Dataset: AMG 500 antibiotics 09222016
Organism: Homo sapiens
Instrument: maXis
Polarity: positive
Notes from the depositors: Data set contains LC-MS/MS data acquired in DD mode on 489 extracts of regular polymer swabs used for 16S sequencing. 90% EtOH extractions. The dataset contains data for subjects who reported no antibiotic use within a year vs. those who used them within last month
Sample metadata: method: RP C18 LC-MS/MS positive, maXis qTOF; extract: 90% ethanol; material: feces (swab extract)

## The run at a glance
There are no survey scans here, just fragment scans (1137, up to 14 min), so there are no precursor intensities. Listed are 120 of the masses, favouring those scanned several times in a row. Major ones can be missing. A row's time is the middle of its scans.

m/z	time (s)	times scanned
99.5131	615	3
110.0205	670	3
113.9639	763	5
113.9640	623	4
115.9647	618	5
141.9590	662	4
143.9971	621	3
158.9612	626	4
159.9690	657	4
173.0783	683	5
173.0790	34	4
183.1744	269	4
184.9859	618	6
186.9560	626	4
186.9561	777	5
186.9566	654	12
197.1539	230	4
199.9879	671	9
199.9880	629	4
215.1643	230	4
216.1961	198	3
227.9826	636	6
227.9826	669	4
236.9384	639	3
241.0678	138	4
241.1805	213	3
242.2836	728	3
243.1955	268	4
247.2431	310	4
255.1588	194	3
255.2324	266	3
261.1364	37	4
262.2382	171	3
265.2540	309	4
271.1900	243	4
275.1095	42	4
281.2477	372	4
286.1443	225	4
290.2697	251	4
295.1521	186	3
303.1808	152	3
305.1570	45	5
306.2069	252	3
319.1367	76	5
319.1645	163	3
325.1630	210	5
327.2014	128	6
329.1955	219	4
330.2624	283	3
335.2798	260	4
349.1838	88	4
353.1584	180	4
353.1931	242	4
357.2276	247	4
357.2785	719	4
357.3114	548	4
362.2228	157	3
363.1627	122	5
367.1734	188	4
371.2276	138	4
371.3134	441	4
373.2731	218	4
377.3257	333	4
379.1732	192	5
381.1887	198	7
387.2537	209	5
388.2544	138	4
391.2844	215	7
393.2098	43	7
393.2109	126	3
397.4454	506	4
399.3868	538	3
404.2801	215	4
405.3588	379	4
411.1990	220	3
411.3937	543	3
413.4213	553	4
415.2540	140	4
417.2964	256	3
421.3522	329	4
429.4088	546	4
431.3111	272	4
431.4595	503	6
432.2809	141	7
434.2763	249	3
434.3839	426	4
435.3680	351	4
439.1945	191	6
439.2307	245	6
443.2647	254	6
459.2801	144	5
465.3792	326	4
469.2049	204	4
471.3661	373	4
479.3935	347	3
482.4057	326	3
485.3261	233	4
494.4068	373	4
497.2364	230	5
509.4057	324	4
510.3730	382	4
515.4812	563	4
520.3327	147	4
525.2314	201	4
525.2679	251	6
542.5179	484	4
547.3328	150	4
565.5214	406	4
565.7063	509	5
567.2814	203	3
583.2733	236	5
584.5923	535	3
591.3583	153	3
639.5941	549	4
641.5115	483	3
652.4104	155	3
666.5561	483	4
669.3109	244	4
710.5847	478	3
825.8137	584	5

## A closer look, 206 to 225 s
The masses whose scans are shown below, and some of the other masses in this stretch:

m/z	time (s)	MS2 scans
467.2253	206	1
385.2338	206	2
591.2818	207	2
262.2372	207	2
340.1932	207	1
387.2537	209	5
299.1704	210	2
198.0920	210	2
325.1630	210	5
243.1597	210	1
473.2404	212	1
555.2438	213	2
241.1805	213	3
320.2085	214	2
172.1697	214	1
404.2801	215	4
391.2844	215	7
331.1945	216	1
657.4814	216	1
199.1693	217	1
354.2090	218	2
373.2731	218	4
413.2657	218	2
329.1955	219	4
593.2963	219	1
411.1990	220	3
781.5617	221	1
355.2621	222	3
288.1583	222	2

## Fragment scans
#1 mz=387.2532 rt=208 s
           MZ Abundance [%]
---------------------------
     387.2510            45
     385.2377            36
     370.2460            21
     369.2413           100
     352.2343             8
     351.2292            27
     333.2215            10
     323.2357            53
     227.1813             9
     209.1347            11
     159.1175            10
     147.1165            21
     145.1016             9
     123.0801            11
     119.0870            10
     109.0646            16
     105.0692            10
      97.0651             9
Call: Ion formula C24H35O4+; adduct and structure open. This scan alone may not settle the call.
Fragment ions:
- 387.2510 C24H35O4+ (precursor)
- 369.2413 C24H33O3+ (loss of H2O)
- 351.2292 C24H31O2+ (loss of 2 H2O)
- 333.2215 C24H29O+ (loss of 3 H2O)
- 323.2357 C23H31O+ (loss of CH2O2 + H2O)
- 227.1813 C17H23+
- 209.1347 C16H17+
- 159.1175 C12H15+
- 147.1165 C11H15+
- 145.1016 C11H13+
- 123.0801 C8H11O+
- 119.0870 C9H11+
- 109.0646 C7H9O+
- 105.0692 C8H9+
- 97.0651 C6H9O+
Ranked candidates for C24H34O4 [M+H]+:
- 0.07 3,12-Dioxo-5beta-chol-14-en-24-oic Acid, CC(CCC(=O)O)C1CC=C2C3CCC4CC(=O)CCC4(C)C3CC(=O)C21C
- 0.07 3,12-Dioxochol-4-en-24-oic Acid, CC(CCC(=O)O)C1CCC2C3CCC4=CC(=O)CCC4(C)C3CC(=O)C12C
- 0.05 7,12-Dioxochol-5-en-24-oic Acid, CC(CCC(=O)O)C1CCC2C3C(=O)C=C4CCCCC4(C)C3CC(=O)C12C
- 0.04 1,7-Dioxo-5beta-chol-2-en-24-oic acid, CC(CCC(=O)O)C1CCC2C3C(=O)CC4CC=CC(=O)C4(C)C3CCC12C
- 0.04 3,12-Dioxo-5beta-chol-8(14)-en-24-oic Acid, CC(CCC(=O)O)C1CCC2=C3CCC4CC(=O)CCC4(C)C3CC(=O)C21C
- 0.73 not listed

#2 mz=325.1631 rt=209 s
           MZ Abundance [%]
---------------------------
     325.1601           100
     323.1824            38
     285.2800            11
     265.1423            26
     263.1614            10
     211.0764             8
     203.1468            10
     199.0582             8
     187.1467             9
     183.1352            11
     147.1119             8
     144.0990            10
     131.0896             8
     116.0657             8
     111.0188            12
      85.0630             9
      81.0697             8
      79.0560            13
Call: Ion formula probably C15H26NaO6+. This scan alone may not settle the call.

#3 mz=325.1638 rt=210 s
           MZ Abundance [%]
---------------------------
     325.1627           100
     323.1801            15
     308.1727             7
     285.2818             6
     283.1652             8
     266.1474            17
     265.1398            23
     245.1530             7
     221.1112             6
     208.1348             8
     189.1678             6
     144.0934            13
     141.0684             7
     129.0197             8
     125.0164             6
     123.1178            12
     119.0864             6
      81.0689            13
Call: Ion formula probably C15H26NaO6+. This scan alone may not settle the call.
Fragment ions:
- 325.1627 C15H26NaO6+ (precursor)
- 265.1398 C13H22NaO4+ (loss of C2H4O2)
- 245.1530 C14H22NaO2+ (loss of CH4O4)
- 129.0197 C5H5O4+
- 123.1178 C9H15+
- 119.0864 C9H11+

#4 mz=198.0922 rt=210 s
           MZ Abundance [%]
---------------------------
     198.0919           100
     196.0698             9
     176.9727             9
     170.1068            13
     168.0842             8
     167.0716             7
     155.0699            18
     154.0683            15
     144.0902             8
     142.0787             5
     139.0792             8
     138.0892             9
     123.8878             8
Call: Ion formula C13H12NO+; adduct and structure open. This scan alone may not settle the call.

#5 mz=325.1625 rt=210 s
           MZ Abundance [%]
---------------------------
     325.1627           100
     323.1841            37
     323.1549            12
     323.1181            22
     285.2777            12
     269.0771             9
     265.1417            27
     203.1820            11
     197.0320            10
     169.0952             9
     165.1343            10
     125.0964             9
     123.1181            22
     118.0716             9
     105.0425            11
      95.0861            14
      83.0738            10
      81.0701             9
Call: Precursor loses C2H4O2 to 265.1417. Small ions: 123.1181 C9H15+.

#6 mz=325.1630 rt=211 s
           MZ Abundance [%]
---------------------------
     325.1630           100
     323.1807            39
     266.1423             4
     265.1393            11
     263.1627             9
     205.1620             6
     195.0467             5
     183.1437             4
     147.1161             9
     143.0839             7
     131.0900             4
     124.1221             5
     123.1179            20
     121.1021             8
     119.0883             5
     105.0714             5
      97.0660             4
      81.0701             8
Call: Ion formula probably C15H26NaO6+. This scan alone may not settle the call.
Fragment ions:
- 325.1630 C15H26NaO6+ (precursor)
- 265.1393 C13H22NaO4+ (loss of C2H4O2)
- 263.1627 C14H24NaO3+ (loss of CH2O3)
- 123.1179 C9H15+
- 121.1021 C9H13+
- 105.0714 C8H9+
- 97.0660 C6H9O+
- 81.0701 C6H9+

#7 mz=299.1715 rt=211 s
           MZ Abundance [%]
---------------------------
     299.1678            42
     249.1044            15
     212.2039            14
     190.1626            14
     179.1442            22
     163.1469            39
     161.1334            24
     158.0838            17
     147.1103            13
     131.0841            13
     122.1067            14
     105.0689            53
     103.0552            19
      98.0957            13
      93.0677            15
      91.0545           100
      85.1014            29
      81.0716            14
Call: Small ions: 98.0957 C6H12N+, 85.1014 C6H13+, 81.0716 C6H9+. Tentative formulas, best first: C13H23N4O4+ 0.14.

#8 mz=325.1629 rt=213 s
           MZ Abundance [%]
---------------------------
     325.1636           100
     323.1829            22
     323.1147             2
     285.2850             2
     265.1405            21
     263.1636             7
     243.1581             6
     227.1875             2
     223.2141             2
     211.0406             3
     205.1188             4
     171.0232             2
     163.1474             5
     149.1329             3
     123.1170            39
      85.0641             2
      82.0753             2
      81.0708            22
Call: C15H26NaO6+; most likely C15H26O6 as [M+Na]+. No structure assigned.
Fragment ions:
- 325.1636 C15H26NaO6+ (precursor)
- 265.1405 C13H22NaO4+ (loss of C2H4O2)
- 263.1636 C14H24NaO3+ (loss of CH2O3)
- 205.1188 C11H18NaO2+
- 149.1329 C11H17+
- 123.1170 C9H15+
- 85.0641 C5H9O+
- 81.0708 C6H9+
Ranked candidates for C15H26O6 [M+Na]+:
- 0.08 2,2-bis(acetyloxymethyl)heptyl acetate, CCCCCC(COC(C)=O)(COC(C)=O)COC(C)=O
- 0.08 (3,6-diacetyloxy-2,4-dimethylheptyl) acetate, CC(=O)OCC(C)C(OC(C)=O)C(C)CC(C)OC(C)=O
- 0.84 not listed

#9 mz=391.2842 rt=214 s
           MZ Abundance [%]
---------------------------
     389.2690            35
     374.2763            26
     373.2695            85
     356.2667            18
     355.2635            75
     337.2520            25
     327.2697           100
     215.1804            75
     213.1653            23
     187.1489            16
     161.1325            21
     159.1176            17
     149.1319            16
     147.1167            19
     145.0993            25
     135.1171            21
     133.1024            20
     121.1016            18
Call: C24H39O4+; most likely C24H38O4 as [M+H]+. No structure assigned. Class: Steroids and steroid derivatives.
Fragment ions:
- 355.2635 C24H35O2+ (loss of 2 H2O)
- 337.2520 C24H33O+ (loss of 3 H2O)
- 327.2697 C23H35O+ (loss of CH2O2 + H2O)
- 215.1804 C16H23+
- 213.1653 C16H21+
- 187.1489 C14H19+
- 161.1325 C12H17+
- 159.1176 C12H15+
- 149.1319 C11H17+
- 147.1167 C11H15+
- 135.1171 C10H15+
- 133.1024 C10H13+
- 121.1016 C9H13+
Ranked candidates for C24H38O4 [M+H]+:
- 0.13 12-Ketolithocholic acid, CC(CCC(=O)O)C1CCC2C3CCC4CC(O)CCC4(C)C3CC(=O)C12C
- 0.07 3beta-Hydroxy-11-oxo-5beta-cholan-24-oic Acid, CC(CCC(=O)O)C1CCC2C3CCC4CC(O)CCC4(C)C3C(=O)CC12C
- 0.80 not listed

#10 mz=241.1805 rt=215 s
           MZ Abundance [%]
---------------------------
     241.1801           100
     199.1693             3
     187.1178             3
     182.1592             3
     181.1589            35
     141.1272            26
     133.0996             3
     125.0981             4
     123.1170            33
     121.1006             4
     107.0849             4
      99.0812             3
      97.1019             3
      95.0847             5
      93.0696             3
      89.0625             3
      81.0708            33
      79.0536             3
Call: C14H25O3+; most likely C14H24O3 as [M+H]+. No structure assigned.
Fragment ions:
- 241.1801 C14H25O3+ (precursor)
- 199.1693 C12H23O2+ (loss of C2H2O)
- 181.1589 C12H21O+ (loss of C2H4O2)
- 141.1272 C9H17O+
- 125.0981 C8H13O+
- 123.1170 C9H15+
- 121.1006 C9H13+
- 107.0849 C8H11+
- 99.0812 C6H11O+
- 97.1019 C7H13+
- 95.0847 C7H11+
- 93.0696 C7H9+
- 81.0708 C6H9+
- 79.0536 C6H7+
Ranked candidates for C14H24O3 [M+H]+:
- 0.19 CCCCCCCCC(=O)CC1CCC(=O)O1 (in silico)
- 0.81 not listed

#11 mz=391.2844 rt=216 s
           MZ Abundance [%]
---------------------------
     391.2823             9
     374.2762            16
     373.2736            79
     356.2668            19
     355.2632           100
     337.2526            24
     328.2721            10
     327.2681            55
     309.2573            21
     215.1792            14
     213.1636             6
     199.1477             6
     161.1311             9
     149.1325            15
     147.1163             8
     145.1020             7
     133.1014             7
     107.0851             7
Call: Tentatively 12-Ketolithocholic acid, CC(CCC(=O)O)C1CCC2C3CCC4CC(O)CCC4(C)C3CC(=O)C12C (C24H38O4, [M+H]+).
Fragment ions:
- 391.2823 C24H39O4+ (precursor)
- 373.2736 C24H37O3+ (loss of H2O)
- 355.2632 C24H35O2+ (loss of 2 H2O)
- 337.2526 C24H33O+ (loss of 3 H2O)
- 327.2681 C23H35O+ (loss of CH2O2 + H2O)
- 309.2573 C23H33+
- 215.1792 C16H23+
- 213.1636 C16H21+
- 199.1477 C15H19+
- 161.1311 C12H17+
- 149.1325 C11H17+
- 147.1163 C11H15+
- 145.1020 C11H13+
- 133.1014 C10H13+
- 107.0851 C8H11+
Ranked candidates for C24H38O4 [M+H]+:
- 0.59 12-Ketolithocholic acid, CC(CCC(=O)O)C1CCC2C3CCC4CC(O)CCC4(C)C3CC(=O)C12C
- 0.07 CC(CCC(=O)O)C1CCC2C3CCC4CCCCC4(C)C3C(=O)C(O)C12C
- 0.04 3beta-Hydroxy-11-oxo-5beta-cholan-24-oic Acid, CC(CCC(=O)O)C1CCC2C3CCC4CC(O)CCC4(C)C3C(=O)CC12C
- 0.04 3a,7k-chenodeoxy-cholic-acid, CC(CCC(=O)O)C1CCC2C3C(=O)CC4CC(O)CCC4(C)C3CCC12C
- 0.04 7beta-Hydroxy-12-oxo-5beta-cholan-24-oic Acid, CC(CCC(=O)O)C1CCC2C3C(O)CC4CCCCC4(C)C3CC(=O)C12C
- 0.22 not listed

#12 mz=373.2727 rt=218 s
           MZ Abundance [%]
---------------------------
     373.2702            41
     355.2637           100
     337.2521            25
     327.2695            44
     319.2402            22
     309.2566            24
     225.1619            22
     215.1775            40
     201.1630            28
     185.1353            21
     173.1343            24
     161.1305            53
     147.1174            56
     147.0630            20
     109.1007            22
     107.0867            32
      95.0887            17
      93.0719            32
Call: Comes out with scan 11, and together they fit one molecule, C24H38O4, as [M+H]+ there and [M+H-H2O]+ here. So this ion is probably C24H37O3+.
Fragment ions:
- 373.2702 C24H37O3+ (precursor)
- 355.2637 C24H35O2+ (loss of H2O)
- 337.2521 C24H33O+ (loss of 2 H2O)
- 327.2695 C23H35O+ (loss of CH2O2)
- 319.2402 C24H31+ (loss of 3 H2O)
- 309.2566 C23H33+ (loss of CH2O2 + H2O)
- 225.1619 C17H21+
- 215.1775 C16H23+
- 201.1630 C15H21+
- 173.1343 C13H17+
- 147.1174 C11H15+
- 109.1007 C8H13+
- 107.0867 C8H11+

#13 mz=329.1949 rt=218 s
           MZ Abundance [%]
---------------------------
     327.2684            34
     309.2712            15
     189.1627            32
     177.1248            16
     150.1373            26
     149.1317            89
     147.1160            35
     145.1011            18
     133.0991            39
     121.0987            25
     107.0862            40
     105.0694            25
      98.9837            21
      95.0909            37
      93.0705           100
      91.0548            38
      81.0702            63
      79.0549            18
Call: C17H29O6+; most likely C17H28O6 as [M+H]+. No structure assigned. This scan alone may not settle the call.
Fragment ions:
- 189.1627 C14H21+
- 149.1317 C11H17+
- 147.1160 C11H15+
- 145.1011 C11H13+
- 107.0862 C8H11+
- 105.0694 C8H9+
- 93.0705 C7H9+
- 91.0548 C7H7+
- 81.0702 C6H9+
- 79.0549 C6H7+

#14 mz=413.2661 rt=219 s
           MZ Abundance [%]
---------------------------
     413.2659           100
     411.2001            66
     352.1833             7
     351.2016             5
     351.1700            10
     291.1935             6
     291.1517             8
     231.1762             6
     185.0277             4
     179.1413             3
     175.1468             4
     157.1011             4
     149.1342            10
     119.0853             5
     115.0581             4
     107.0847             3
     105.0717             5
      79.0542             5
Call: Elutes with scan 11, and the two masses fit one molecule, C24H38O4, as [M+H]+ there and [M+Na]+ here. The ion is then C24H38NaO4+.

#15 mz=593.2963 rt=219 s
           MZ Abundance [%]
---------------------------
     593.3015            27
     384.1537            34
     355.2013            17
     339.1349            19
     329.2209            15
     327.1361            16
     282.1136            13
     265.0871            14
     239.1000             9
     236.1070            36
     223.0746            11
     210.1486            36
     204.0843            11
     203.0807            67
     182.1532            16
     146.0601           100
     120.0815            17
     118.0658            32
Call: Ion formula probably C32H41N4O7+.
Fragment ions:
- 593.3015 C32H41N4O7+ (precursor)
- 384.1537 C20H22N3O5+
- 282.1136 C17H16NO3+
- 265.0871 C17H13O3+
- 239.1000 C6H15N4O6+
- 236.1070 C16H14NO+
- 223.0746 C15H11O2+
- 210.1486 C12H20NO2+
- 203.0807 C11H11N2O2+
- 182.1532 C11H20NO+
- 146.0601 C9H8NO+
- 120.0815 C8H10N+
- 118.0658 C8H8N+

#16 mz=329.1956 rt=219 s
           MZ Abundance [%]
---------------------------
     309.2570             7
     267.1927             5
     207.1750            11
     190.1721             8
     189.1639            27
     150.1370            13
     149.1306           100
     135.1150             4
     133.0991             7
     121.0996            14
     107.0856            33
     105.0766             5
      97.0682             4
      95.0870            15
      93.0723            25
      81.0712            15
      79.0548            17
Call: C17H29O6+; most likely C17H28O6 as [M+H]+. No structure assigned. Much of the strong signal is not assigned to this ion.

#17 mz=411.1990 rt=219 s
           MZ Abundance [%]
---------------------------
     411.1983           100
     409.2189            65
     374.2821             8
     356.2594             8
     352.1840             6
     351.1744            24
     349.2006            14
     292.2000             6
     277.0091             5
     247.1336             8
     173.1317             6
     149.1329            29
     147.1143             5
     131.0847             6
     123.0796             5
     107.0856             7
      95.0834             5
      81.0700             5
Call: Ion formula C19H32NaO8+; adduct and structure open. This scan alone may not settle the call.

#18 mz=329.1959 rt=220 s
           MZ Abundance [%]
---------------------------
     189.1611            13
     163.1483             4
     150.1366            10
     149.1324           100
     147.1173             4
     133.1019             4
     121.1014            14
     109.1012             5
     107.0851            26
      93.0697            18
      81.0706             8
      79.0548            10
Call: C17H29O6+; most likely C17H28O6 as [M+H]+. No structure assigned. Class: Carboxylic acids and derivatives.
Fragment ions:
- 163.1483 C12H19+
- 149.1324 C11H17+
- 147.1173 C11H15+
- 133.1019 C10H13+
- 121.1014 C9H13+
- 109.1012 C8H13+
- 107.0851 C8H11+
- 93.0697 C7H9+
- 81.0706 C6H9+
- 79.0548 C6H7+

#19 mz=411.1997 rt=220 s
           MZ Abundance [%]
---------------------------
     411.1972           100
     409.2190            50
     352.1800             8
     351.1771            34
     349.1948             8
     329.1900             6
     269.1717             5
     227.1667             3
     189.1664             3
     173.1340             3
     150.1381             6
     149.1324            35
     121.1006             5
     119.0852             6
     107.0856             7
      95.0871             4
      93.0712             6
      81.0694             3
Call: C19H32NaO8+; most likely C19H32O8 as [M+Na]+. No structure assigned. Class: Carboxylic acids and derivatives.
Fragment ions:
- 411.1972 C19H32NaO8+ (precursor)
- 351.1771 C17H28NaO6+ (loss of C2H4O2)
- 349.1948 C18H30NaO5+ (loss of CH2O3)
- 329.1900 C15H30NaO6+ (loss of C4H2O2)
- 269.1717 C13H26NaO4+
- 227.1667 C13H23O3+
- 173.1340 C13H17+
- 149.1324 C11H17+
- 119.0852 C9H11+
- 107.0856 C8H11+
- 95.0871 C7H11+
- 93.0712 C7H9+

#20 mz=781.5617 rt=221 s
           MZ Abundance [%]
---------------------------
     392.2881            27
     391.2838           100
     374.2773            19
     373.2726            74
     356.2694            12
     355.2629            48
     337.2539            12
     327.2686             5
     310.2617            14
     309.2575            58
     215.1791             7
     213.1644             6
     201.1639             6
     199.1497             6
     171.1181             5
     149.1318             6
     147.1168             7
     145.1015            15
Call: Ion formula C48H77O8+; adduct and structure open. Class: Steroids and steroid derivatives.
Fragment ions:
- 391.2838 C24H39O4+
- 373.2726 C24H37O3+
- 355.2629 C24H35O2+
- 337.2539 C24H33O+
- 327.2686 C23H35O+
- 309.2575 C23H33+
- 215.1791 C16H23+
- 213.1644 C16H21+
- 201.1639 C15H21+
- 199.1497 C15H19+
- 171.1181 C13H15+
- 149.1318 C11H17+
- 147.1168 C11H15+
- 145.1015 C11H13+

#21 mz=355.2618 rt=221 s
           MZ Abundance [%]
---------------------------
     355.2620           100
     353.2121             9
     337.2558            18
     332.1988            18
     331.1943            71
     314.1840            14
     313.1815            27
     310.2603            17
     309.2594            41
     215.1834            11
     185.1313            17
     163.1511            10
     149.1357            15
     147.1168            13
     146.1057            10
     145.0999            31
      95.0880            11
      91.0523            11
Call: Ion formula probably C24H35O2+.

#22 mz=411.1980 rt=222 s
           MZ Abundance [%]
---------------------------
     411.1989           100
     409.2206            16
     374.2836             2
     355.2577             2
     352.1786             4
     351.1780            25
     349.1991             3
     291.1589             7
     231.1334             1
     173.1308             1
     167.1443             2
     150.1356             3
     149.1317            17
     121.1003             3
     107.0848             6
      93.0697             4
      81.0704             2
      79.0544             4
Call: C19H32NaO8+; most likely C19H32O8 as [M+Na]+. No structure assigned. Class: Carboxylic acids and derivatives.
Fragment ions:
- 411.1989 C19H32NaO8+ (precursor)
- 351.1780 C17H28NaO6+ (loss of C2H4O2)
- 349.1991 C18H30NaO5+ (loss of CH2O3)
- 231.1334 C13H20NaO2+
- 167.1443 C11H19O+
- 93.0697 C7H9+
- 81.0704 C6H9+
- 79.0544 C6H7+

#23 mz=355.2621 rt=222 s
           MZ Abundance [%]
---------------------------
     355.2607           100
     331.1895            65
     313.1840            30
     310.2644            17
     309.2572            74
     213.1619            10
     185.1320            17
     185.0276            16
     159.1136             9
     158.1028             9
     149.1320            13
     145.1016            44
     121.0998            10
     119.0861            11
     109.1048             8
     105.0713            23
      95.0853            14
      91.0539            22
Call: Ion formula probably C24H35O2+.
Fragment ions:
- 355.2607 C24H35O2+ (precursor)
- 309.2572 C23H33+ (loss of CH2O2)
- 213.1619 C16H21+
- 185.1320 C14H17+
- 149.1320 C11H17+
- 145.1016 C11H13+
- 121.0998 C9H13+
- 119.0861 C9H11+
- 105.0713 C8H9+
- 95.0853 C7H11+
- 91.0539 C7H7+

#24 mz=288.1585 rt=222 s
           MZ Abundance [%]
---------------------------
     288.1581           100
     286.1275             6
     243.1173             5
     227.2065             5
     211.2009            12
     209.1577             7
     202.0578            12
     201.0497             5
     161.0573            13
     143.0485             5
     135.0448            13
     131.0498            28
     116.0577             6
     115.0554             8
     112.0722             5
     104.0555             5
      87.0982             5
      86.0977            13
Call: C17H22NO3+; most likely C17H21NO3 as [M+H]+. No structure assigned.

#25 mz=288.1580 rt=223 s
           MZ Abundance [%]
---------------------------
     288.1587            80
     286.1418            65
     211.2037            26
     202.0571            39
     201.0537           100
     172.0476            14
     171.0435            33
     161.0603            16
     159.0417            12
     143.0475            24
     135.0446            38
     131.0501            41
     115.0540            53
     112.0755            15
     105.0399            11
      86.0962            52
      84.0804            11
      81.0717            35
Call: [M+H]+ of C17H21NO3; probably Piperanine, O=C(C=CCCc1ccc2c(c1)OCO2)N1CCCCC1 or a near isomer. This scan alone may not settle the call.
Fragment ions:
- 288.1587 C17H22NO3+ (precursor)
- 201.0537 C12H9O3+ (loss of C5H13N)
- 171.0435 C11H7O2+
- 161.0603 C10H9O2+
- 143.0475 C10H7O+
- 135.0446 C8H7O2+
- 131.0501 C9H7O+
- 115.0540 C9H7+
- 112.0755 C6H10NO+
- 86.0962 C5H12N+
- 84.0804 C5H10N+
- 81.0717 C6H9+
Ranked candidates for C17H21NO3 [M+H]+:
- 0.45 Piperanine, O=C(C=CCCc1ccc2c(c1)OCO2)N1CCCCC1
- 0.55 not listed

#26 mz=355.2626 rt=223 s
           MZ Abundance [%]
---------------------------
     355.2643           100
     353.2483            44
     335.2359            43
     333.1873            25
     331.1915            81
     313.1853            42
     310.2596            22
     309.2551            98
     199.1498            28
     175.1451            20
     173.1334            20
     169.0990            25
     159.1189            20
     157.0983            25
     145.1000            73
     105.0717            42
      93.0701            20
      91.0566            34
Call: Ion formula probably C24H35O2+.

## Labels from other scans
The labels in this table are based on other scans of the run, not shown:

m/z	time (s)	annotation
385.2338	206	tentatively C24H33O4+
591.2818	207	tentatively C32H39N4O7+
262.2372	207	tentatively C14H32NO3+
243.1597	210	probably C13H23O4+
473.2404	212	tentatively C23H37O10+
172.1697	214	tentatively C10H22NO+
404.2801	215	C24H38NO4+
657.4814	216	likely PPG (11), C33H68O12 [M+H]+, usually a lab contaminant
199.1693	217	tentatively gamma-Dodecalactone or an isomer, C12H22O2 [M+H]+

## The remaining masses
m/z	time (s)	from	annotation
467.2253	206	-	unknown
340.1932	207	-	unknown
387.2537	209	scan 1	probably C24H35O4+
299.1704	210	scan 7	unknown
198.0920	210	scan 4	probably C13H12NO+
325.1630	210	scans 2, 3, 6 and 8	probably C15H26O6 [M+Na]+
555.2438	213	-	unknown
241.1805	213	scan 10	probably C14H24O3 [M+H]+
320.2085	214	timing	probably [M+NH4]+ of the molecule that gives 325.1630 (C15H26O6)
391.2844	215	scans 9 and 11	tentatively 12-Ketolithocholic acid, C24H38O4 [M+H]+
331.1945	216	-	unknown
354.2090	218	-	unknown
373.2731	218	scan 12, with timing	probably [M+H-H2O]+ of the molecule that gives 391.2844 (tentatively 12-Ketolithocholic acid)
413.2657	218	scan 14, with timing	probably [M+Na]+ of the molecule that gives 391.2844 (tentatively 12-Ketolithocholic acid)
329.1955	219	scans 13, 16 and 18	probably C17H28O6 [M+H]+
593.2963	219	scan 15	tentatively C32H41N4O7+
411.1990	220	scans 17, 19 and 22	probably C19H32O8 [M+Na]+
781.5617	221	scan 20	C48H77O8+
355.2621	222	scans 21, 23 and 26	tentatively C24H35O2+
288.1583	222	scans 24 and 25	likely Piperanine or an isomer, C17H21NO3 [M+H]+

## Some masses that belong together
- At 210 s, 2 masses probably come from one molecule, C15H26O6: 325.1630 [M+Na]+ and 320.2085 [M+NH4]+.
- At 215 s, 3 masses probably come from one molecule, tentatively 12-Ketolithocholic acid (C24H38O4): 391.2844 [M+H]+, 413.2657 [M+Na]+ and 373.2731 [M+H-H2O]+.